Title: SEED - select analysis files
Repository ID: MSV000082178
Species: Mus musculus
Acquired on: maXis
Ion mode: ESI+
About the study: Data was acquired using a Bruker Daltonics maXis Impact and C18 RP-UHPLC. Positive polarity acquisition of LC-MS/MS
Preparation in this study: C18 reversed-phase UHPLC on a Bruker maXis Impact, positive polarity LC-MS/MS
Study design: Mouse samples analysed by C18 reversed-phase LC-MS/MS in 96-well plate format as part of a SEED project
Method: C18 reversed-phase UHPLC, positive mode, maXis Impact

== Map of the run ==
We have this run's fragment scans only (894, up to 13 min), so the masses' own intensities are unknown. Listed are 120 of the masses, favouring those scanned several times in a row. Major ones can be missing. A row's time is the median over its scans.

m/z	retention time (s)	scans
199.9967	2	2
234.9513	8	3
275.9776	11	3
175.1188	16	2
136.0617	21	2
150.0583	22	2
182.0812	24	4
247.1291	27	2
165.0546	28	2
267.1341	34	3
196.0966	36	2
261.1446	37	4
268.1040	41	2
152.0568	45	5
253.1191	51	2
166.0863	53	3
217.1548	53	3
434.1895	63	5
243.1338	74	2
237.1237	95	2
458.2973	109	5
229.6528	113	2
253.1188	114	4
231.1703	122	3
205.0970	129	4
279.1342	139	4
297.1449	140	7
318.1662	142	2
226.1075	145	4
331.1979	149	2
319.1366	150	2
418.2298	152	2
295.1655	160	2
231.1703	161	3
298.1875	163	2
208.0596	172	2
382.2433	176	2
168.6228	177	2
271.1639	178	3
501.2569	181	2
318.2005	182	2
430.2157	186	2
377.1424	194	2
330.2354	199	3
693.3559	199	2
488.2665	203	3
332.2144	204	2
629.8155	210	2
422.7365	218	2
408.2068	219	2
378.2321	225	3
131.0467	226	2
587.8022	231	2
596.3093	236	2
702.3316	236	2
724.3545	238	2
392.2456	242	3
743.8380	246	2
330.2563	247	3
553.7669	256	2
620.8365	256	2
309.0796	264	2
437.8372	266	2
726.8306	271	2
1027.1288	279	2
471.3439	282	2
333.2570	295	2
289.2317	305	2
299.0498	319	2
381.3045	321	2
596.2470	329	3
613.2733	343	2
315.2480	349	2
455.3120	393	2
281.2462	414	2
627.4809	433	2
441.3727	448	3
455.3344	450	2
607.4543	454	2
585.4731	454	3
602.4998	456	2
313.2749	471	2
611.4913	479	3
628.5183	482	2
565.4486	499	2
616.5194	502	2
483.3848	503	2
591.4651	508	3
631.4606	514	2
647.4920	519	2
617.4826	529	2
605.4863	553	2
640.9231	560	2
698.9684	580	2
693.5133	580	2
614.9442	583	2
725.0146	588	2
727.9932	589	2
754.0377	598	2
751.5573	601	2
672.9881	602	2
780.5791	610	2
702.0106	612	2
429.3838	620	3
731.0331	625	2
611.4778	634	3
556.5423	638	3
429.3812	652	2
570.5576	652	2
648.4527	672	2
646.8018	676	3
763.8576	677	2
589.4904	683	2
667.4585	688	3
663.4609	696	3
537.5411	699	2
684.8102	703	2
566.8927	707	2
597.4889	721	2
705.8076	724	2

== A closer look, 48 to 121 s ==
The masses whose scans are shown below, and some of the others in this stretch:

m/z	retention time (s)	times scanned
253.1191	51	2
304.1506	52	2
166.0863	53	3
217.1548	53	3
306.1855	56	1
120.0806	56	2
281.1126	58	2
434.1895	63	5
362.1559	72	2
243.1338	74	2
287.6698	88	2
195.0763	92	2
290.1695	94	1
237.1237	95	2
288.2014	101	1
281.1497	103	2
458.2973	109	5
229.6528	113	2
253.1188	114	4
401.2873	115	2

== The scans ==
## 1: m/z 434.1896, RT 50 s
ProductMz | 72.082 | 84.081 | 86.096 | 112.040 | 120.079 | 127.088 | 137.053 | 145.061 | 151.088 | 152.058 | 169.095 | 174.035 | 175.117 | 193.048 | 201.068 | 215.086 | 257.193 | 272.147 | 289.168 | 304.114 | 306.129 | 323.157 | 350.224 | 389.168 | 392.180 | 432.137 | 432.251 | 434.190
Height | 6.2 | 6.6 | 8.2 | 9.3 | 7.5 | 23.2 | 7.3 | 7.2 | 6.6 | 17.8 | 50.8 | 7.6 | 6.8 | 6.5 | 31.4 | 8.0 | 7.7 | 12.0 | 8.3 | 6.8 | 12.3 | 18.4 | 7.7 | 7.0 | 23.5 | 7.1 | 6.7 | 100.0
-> C17H32N5O4S2+; most likely C17H31N5O4S2 as [M+H]+. No structure assigned. This scan alone may not settle the call. Confidence 0.80.
Peak assignments:
  72.082 C4H10N+
  84.081 C5H10N+
  86.096 C5H12N+
  120.079 C8H10N+
  145.061 C5H9N2O3+
  175.117 C6H15N4O2+
  289.168 C12H25N4O2S+
  304.114 C12H22N3O2S2+
  323.157 C12H27N4O2S2+
  389.168 C16H29N4O3S2+ (CH3NO lost)
  392.180 C15H30N5O3S2+ (C2H2O lost)
  434.190 precursor

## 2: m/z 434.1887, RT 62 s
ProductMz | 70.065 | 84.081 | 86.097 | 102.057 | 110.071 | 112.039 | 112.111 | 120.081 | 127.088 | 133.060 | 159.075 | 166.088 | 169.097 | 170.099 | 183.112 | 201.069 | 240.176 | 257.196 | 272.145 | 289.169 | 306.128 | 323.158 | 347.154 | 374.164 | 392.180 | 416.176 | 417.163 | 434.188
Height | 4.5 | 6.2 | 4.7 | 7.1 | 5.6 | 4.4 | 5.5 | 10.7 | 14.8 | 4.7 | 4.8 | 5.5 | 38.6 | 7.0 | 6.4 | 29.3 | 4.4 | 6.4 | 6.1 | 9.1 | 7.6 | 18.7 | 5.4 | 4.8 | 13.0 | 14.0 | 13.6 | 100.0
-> C17H32N5O4S2+; most likely C17H31N5O4S2 as [M+H]+. No structure assigned. This scan alone may not settle the call. Confidence 0.80.
Peak assignments:
  70.065 C4H8N+
  84.081 C5H10N+
  86.097 C5H12N+
  110.071 C5H8N3+
  112.039 C5H6NO2+
  112.111 C7H14N+
  120.081 C8H10N+
  133.060 C4H9N2O3+
  159.075 C6H11N2O3+
  166.088 C6H16NO2S+
  169.097 C8H13N2O2+
  183.112 C9H15N2O2+
  240.176 C14H26NS+
  257.196 C12H25N4O2+
  289.169 C12H25N4O2S+
  323.158 C12H27N4O2S2+
  374.164 C15H28N5O2S2+ (C2H4O2 lost)
  392.180 C15H30N5O3S2+ (C2H2O lost)
  416.176 C17H30N5O3S2+ (H2O lost)
  417.163 C17H29N4O4S2+ (NH3 lost)
  434.188 precursor

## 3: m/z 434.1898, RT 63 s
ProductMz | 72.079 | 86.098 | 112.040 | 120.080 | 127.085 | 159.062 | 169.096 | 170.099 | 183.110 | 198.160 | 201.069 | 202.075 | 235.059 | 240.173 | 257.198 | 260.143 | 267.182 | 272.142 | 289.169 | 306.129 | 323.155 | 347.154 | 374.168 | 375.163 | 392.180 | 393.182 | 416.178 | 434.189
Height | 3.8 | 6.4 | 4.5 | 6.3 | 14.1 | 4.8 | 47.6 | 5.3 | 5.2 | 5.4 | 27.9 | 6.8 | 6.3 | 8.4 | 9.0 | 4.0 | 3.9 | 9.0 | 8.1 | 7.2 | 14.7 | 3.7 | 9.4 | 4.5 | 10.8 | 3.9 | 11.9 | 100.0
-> C17H32N5O4S2+; most likely C17H31N5O4S2 as [M+H]+. No structure assigned. This scan alone may not settle the call. Confidence 0.78.
Peak assignments:
  112.040 C5H6NO2+
  120.080 C8H10N+
  169.096 C8H13N2O2+
  183.110 C4H15N4O4+
  198.160 C10H20N3O+
  260.143 C11H22N3O2S+
  272.142 C12H22N3O2S+
  289.169 C12H25N4O2S+
  374.168 C15H28N5O2S2+ (C2H4O2 lost)
  392.180 C15H30N5O3S2+ (C2H2O lost)
  416.178 C17H30N5O3S2+ (H2O lost)
  434.189 precursor

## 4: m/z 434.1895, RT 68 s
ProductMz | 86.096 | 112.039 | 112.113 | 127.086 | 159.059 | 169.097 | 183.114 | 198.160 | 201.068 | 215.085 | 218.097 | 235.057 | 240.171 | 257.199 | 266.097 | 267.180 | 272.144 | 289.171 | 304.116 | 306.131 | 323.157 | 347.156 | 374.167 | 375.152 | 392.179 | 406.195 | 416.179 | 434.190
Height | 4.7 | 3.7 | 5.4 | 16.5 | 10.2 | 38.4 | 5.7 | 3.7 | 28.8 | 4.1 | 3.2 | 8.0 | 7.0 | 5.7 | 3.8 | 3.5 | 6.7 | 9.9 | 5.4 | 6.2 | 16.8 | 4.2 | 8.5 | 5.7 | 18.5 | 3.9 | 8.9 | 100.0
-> C17H32N5O4S2+; most likely C17H31N5O4S2 as [M+H]+. No structure assigned. Confidence 0.84. Likely class: Carboxylic acids and derivatives.
Peak assignments:
  86.096 C5H12N+
  112.039 C5H6NO2+
  127.086 C6H11N2O+
  159.059 C6H11N2OS+
  169.097 C8H13N2O2+
  198.160 C10H20N3O+
  240.171 C12H22N3O2+
  266.097 C9H20N3O2S2+
  267.180 C13H23N4O2+
  323.157 C12H27N4O2S2+
  347.156 C14H27N4O2S2+ (C3H5NO2 lost)
  374.167 C15H28N5O2S2+ (C2H4O2 lost)
  375.152 C15H27N4O3S2+ (C2H5NO lost)
  392.179 C15H30N5O3S2+ (C2H2O lost)
  406.195 C16H32N5O3S2+ (CO lost)
  416.179 C17H30N5O3S2+ (H2O lost)
  434.190 precursor

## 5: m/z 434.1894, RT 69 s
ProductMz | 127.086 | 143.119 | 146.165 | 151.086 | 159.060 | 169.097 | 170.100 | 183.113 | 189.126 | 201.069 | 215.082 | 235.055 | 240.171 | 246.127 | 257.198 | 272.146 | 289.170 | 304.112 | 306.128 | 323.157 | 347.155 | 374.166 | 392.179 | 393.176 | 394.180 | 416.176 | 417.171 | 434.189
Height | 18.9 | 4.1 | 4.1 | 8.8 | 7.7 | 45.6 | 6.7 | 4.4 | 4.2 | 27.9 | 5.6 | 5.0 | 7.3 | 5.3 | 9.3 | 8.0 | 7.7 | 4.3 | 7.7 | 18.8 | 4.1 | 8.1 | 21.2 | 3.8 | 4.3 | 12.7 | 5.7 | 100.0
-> C17H32N5O4S2+; most likely C17H31N5O4S2 as [M+H]+. No structure assigned. Confidence 0.83.
Peak assignments:
  127.086 C6H11N2O+
  143.119 C7H15N2O+
  146.165 C7H20N3+
  151.086 C8H11N2O+
  169.097 C8H13N2O2+
  183.113 C9H15N2O2+
  189.126 C13H17O+
  215.082 C12H11N2O2+
  240.171 C12H22N3O2+
  246.127 C10H20N3O2S+
  289.170 C12H25N4O2S+
  323.157 C12H27N4O2S2+
  374.166 C15H28N5O2S2+ (C2H4O2 lost)
  392.179 C15H30N5O3S2+ (C2H2O lost)
  394.180 C16H32N3O4S2+ (CN2 lost)
  416.176 C17H30N5O3S2+ (H2O lost)
  434.189 precursor

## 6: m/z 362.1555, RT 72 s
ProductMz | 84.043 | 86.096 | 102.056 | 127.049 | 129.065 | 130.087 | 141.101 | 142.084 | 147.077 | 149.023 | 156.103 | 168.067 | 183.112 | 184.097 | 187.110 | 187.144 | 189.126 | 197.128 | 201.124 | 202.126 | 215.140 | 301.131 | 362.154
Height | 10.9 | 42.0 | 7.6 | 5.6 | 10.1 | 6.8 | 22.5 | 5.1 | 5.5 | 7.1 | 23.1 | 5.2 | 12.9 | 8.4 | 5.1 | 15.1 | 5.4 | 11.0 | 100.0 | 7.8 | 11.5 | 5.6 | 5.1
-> C14H24N3O8+; most likely C14H23N3O8 as [M+H]+. No structure assigned. Confidence 0.95. Likely class: Polypeptides.
Peak assignments:
  84.043 C4H6NO+
  86.096 C5H12N+
  127.049 C5H7N2O2+
  129.065 C5H9N2O2+
  130.087 C6H12NO2+
  141.101 C7H13N2O+
  147.077 C5H11N2O3+
  149.023 C8H5O3+
  183.112 C9H15N2O2+
  184.097 C9H14NO3+
  187.144 C9H19N2O2+
  189.126 C13H17O+
  197.128 C10H17N2O2+
  201.124 C9H17N2O3+
  362.154 precursor

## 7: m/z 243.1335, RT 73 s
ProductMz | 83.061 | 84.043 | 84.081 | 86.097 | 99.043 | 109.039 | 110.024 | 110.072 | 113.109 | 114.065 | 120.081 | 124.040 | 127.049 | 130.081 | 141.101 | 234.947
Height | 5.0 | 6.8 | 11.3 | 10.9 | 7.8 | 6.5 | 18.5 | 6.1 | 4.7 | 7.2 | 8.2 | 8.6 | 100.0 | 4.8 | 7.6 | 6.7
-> C11H19N2O4+; most likely C11H18N2O4 as [M+H]+. No structure assigned. Confidence 0.92.
Peak assignments:
  83.061 C4H7N2+
  84.043 C4H6NO+
  84.081 C5H10N+
  86.097 C5H12N+
  99.043 C5H7O2+
  109.039 C5H5N2O+
  110.024 C5H4NO2+
  120.081 C8H10N+
  127.049 C5H7N2O2+
  141.101 C7H13N2O+

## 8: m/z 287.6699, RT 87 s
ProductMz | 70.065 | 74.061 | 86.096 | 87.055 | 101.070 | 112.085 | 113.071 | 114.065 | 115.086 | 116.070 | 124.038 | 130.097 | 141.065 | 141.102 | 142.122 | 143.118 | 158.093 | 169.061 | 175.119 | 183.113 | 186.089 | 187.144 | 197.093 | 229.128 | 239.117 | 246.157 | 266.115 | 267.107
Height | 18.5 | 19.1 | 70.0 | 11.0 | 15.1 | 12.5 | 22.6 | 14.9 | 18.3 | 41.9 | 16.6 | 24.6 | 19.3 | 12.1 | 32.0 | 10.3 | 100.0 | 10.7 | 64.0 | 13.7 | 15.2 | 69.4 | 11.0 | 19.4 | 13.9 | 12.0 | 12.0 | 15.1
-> Small ions: 87.055 C3H7N2O+, 86.096 C5H12N+, 74.061 C3H8NO+, 70.065 C4H8N+.

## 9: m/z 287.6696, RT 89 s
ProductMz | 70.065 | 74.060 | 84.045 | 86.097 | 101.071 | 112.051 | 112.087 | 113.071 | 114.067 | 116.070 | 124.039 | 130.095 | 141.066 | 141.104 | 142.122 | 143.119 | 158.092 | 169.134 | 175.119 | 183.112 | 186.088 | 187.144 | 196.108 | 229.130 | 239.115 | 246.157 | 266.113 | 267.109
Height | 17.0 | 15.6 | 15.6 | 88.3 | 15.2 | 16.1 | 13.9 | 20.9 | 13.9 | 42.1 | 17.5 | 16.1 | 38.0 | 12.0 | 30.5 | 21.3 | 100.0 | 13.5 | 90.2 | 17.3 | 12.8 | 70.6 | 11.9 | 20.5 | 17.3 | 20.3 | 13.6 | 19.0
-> Small ions: 86.097 C5H12N+, 84.045 C4H6NO+, 74.060 C3H8NO+, 70.065 C4H8N+.

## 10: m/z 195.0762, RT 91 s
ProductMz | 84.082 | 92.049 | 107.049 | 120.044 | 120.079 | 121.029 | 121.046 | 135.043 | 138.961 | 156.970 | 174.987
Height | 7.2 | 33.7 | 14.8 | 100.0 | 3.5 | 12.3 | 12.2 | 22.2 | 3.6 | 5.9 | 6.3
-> [M+H]+ of C9H10N2O3, probably 4-Aminohippuric acid, Nc1ccc(C(=O)NCC(=O)O)cc1. Confidence 0.80. Likely class: Benzene and substituted derivatives.
Ranked candidates for C9H10N2O3 [M+H]+:
  4-Aminohippuric acid, Nc1ccc(C(=O)NCC(=O)O)cc1 (0.80)
  other (0.20)
Peak assignments:
  92.049 C6H6N+ from *c1ccc(N)cc1
  107.049 C7H7O+ (C2H4N2O2 lost)
  120.044 C7H6NO+ from *C(=O)c1ccc(N)cc1
  121.029 C7H5O2+ (C2H6N2O lost)
  135.043 C8H7O2+ (CH4N2O lost)

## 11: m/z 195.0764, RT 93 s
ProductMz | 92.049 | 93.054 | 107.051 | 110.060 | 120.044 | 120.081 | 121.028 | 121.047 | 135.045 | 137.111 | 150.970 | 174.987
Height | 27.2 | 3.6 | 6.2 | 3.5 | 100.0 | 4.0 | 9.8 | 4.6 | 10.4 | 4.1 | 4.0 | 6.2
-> [M+H]+ of C9H10N2O3, probably 4-Aminohippuric acid, Nc1ccc(C(=O)NCC(=O)O)cc1. Confidence 0.81. Likely class: Benzene and substituted derivatives.
Ranked candidates for C9H10N2O3 [M+H]+:
  4-Aminohippuric acid, Nc1ccc(C(=O)NCC(=O)O)cc1 (0.81)
  other (0.19)
Peak assignments:
  92.049 C6H6N+ from *c1ccc(N)cc1
  120.044 C7H6NO+ from *C(=O)c1ccc(N)cc1
  121.028 C7H5O2+ (C2H6N2O lost)
  135.045 C8H7O2+ (CH4N2O lost)

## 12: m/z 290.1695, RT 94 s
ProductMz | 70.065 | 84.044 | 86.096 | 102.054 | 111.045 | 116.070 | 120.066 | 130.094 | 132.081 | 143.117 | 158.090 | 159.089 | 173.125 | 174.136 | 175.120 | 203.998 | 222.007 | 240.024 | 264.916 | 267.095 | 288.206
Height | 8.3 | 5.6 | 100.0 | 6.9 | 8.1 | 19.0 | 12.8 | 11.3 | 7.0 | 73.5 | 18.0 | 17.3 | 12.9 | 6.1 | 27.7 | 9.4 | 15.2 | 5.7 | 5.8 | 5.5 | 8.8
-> Tentative composition C12H24N3O5+. Confidence 0.52.
Ranked candidates for C12H23N3O5 [M+H]+:
  Gly-Ile-Thr, CCC(C)C(NC(=O)CN)C(=O)NC(C(=O)O)C(C)O (0.39)
  other (0.61)
Peak assignments:
  70.065 C4H8N+
  84.044 C4H6NO+
  86.096 C5H12N+
  102.054 C4H8NO2+
  111.045 C6H7O2+
  116.070 C5H10NO2+
  120.066 C4H10NO3+
  132.081 C9H10N+
  143.117 C7H15N2O+

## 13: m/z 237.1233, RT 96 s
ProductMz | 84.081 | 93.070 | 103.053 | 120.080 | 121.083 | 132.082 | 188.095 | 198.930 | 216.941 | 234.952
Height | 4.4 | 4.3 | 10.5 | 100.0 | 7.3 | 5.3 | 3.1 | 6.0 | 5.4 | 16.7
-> C12H17N2O3+; most likely C12H16N2O3 as [M+H]+. No structure assigned. Confidence 0.98. Likely class: Carboxylic acids and derivatives.
Peak assignments:
  84.081 C5H10N+
  93.070 C7H9+
  103.053 C8H7+
  120.080 C8H10N+

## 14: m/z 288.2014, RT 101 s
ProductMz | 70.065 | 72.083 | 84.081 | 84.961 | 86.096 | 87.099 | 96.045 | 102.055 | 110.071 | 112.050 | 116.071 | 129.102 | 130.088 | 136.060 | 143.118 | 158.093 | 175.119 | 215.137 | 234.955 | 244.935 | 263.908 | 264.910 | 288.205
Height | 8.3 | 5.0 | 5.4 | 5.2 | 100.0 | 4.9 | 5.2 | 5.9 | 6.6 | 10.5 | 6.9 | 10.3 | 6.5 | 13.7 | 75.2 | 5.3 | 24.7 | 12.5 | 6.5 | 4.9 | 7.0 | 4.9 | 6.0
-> Small ions: 116.071 C5H10NO2+, 102.055 C4H8NO2+, 86.096 C5H12N+, 84.081 C5H10N+, 70.065 C4H8N+. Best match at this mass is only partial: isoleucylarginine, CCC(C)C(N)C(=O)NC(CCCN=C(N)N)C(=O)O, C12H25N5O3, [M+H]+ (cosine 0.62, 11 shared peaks).

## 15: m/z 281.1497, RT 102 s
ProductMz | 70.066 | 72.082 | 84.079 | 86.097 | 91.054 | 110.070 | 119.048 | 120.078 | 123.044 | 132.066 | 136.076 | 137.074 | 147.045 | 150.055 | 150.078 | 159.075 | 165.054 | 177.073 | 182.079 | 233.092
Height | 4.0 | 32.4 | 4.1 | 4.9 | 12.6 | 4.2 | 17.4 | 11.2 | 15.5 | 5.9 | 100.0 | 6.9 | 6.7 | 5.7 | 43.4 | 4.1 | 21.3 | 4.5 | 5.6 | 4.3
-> C14H21N2O4+; most likely C14H20N2O4 as [M+H]+. No structure assigned. Confidence 0.96. Likely class: Carboxylic acids and derivatives.
Peak assignments:
  72.082 C4H10N+
  86.097 C5H12N+
  91.054 C7H7+
  119.048 C8H7O+
  123.044 C7H7O2+
  132.066 C5H10NO3+
  136.076 C8H10NO+
  147.045 C9H7O2+
  150.055 C8H8NO2+
  159.075 C6H11N2O3+
  165.054 C9H9O3+
  182.079 C9H12NO3+ (C5H9NO lost)
  233.092 C12H13N2O3+

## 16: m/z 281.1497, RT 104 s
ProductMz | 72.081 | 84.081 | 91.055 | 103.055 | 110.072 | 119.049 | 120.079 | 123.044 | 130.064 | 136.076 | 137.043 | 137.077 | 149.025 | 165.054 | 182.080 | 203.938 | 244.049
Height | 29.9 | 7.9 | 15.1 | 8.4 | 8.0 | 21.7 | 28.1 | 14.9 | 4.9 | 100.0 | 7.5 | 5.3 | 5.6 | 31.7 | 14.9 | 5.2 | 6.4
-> C14H21N2O4+; most likely C14H20N2O4 as [M+H]+. No structure assigned. Confidence 0.97. Likely class: Carboxylic acids and derivatives.
Peak assignments:
  72.081 C4H10N+
  84.081 C5H10N+
  91.055 C7H7+
  103.055 C8H7+
  119.049 C8H7O+
  120.079 C8H10N+
  123.044 C7H7O2+
  130.064 C9H8N+
  136.076 C8H10NO+
  165.054 C9H9O3+
  182.080 C9H12NO3+ (C5H9NO lost)

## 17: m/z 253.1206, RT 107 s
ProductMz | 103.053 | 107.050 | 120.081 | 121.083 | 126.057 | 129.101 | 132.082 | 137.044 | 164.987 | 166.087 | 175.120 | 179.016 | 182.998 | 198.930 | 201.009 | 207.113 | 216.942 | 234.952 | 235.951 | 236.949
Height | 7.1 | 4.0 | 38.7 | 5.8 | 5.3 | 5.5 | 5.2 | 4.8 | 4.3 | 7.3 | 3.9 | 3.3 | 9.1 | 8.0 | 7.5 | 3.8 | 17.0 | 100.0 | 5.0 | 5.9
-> Tentative composition C12H17N2O4+. Much of the strong signal is not assigned to this ion.

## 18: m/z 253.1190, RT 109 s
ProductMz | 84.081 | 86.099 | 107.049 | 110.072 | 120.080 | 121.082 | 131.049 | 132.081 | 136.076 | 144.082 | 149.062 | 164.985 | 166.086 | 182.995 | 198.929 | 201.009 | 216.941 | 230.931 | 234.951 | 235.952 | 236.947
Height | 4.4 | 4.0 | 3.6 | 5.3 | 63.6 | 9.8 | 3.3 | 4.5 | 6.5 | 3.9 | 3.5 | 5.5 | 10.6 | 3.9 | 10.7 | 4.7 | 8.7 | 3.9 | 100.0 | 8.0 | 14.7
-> Tentative composition C12H17N2O4+. Much of the strong signal is not assigned to this ion.

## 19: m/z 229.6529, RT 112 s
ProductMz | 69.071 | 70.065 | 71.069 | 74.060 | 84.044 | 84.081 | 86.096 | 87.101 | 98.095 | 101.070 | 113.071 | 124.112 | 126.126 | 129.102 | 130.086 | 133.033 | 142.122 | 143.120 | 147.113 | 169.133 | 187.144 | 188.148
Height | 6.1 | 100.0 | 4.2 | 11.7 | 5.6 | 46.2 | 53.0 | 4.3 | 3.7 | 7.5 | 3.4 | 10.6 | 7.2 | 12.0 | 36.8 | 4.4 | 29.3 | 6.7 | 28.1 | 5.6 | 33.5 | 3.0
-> Unknown.

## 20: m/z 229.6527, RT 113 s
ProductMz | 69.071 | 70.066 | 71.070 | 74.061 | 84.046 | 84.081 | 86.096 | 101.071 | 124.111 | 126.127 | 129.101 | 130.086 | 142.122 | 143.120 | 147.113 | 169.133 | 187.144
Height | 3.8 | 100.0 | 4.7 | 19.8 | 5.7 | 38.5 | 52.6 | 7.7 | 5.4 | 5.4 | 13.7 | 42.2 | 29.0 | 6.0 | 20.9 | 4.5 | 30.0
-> Not annotated.

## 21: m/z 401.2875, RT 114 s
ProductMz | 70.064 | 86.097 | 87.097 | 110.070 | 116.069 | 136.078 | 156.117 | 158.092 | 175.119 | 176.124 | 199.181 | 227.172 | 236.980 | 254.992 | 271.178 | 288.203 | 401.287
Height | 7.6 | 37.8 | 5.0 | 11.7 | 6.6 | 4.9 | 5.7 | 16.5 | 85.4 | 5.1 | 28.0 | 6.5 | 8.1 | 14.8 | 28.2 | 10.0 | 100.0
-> [M+H]+ of C18H36N6O4: isoleucylleucylarginine, CCC(C)C(N)C(=O)NC(CC(C)C)C(=O)NC(CCCN=C(N)N)C(=O)O, or an isomer much like it. Confidence 0.93. Likely class: Polypeptides.
Peak assignments:
  70.064 C4H8N+
  86.097 C5H12N+
  116.069 C5H10NO2+
  158.092 C6H12N3O2+
  175.119 C6H15N4O2+
  199.181 C11H23N2O+
  288.203 C12H26N5O3+
  401.287 precursor

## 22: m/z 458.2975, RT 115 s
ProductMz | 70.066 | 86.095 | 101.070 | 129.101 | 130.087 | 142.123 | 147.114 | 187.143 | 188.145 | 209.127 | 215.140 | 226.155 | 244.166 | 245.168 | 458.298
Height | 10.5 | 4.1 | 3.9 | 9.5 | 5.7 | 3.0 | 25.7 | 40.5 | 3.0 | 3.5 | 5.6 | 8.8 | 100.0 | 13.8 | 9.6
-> Composition C21H40N5O6+; not identified further. Confidence 0.99. Likely class: Polypeptides.
Peak assignments:
  70.066 C4H8N+
  86.095 C5H12N+
  129.101 C6H13N2O+
  130.087 C6H12NO2+
  147.114 C6H15N2O2+
  187.143 C9H19N2O2+
  226.155 C11H20N3O2+
  244.166 C11H22N3O3+
  458.298 precursor

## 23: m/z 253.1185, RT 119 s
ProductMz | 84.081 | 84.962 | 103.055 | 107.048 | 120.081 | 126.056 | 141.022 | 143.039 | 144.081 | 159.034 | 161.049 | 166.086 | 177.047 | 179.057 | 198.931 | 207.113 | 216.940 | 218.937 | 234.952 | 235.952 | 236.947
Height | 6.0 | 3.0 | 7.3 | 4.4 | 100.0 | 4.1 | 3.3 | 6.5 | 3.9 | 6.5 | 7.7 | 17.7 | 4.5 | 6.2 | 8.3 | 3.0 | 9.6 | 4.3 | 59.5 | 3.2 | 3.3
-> C12H17N2O4+; most likely C12H16N2O4 as [M+H]+. No structure assigned. Confidence 0.71.
Ranked candidates for C12H16N2O4 [M+H]+:
  Ser-phe, NC(CO)C(=O)NC(Cc1ccccc1)C(=O)O (0.10)
  H-Phe-Ser-OH, NC(Cc1ccccc1)C(=O)NC(CO)C(=O)O (0.04)
  other (0.86)
Peak assignments:
  84.081 C5H10N+
  103.055 C8H7+
  107.048 C7H7O+
  120.081 C8H10N+
  166.086 C9H12NO2+ (C3H5NO2 lost)

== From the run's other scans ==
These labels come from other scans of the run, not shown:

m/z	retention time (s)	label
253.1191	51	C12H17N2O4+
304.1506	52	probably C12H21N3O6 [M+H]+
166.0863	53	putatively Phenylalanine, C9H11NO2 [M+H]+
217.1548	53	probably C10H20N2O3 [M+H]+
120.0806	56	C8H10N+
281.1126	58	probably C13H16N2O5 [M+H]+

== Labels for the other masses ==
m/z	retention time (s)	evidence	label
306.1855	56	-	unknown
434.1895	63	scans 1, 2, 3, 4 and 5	probably C17H31N5O4S2 [M+H]+
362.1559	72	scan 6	probably C14H23N3O8 [M+H]+
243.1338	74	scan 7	probably C11H18N2O4 [M+H]+
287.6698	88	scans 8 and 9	unknown
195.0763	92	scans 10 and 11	likely 4-Aminohippuric acid, C9H10N2O3 [M+H]+
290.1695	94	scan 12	tentatively C12H24N3O5+
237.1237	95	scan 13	probably C12H16N2O3 [M+H]+
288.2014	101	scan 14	unknown
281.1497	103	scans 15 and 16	probably C14H20N2O4 [M+H]+
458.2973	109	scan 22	C21H40N5O6+
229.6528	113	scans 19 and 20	unknown
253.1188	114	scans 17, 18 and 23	probably C12H16N2O4 [M+H]+
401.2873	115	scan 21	isoleucylleucylarginine or an isomer, C18H36N6O4 [M+H]+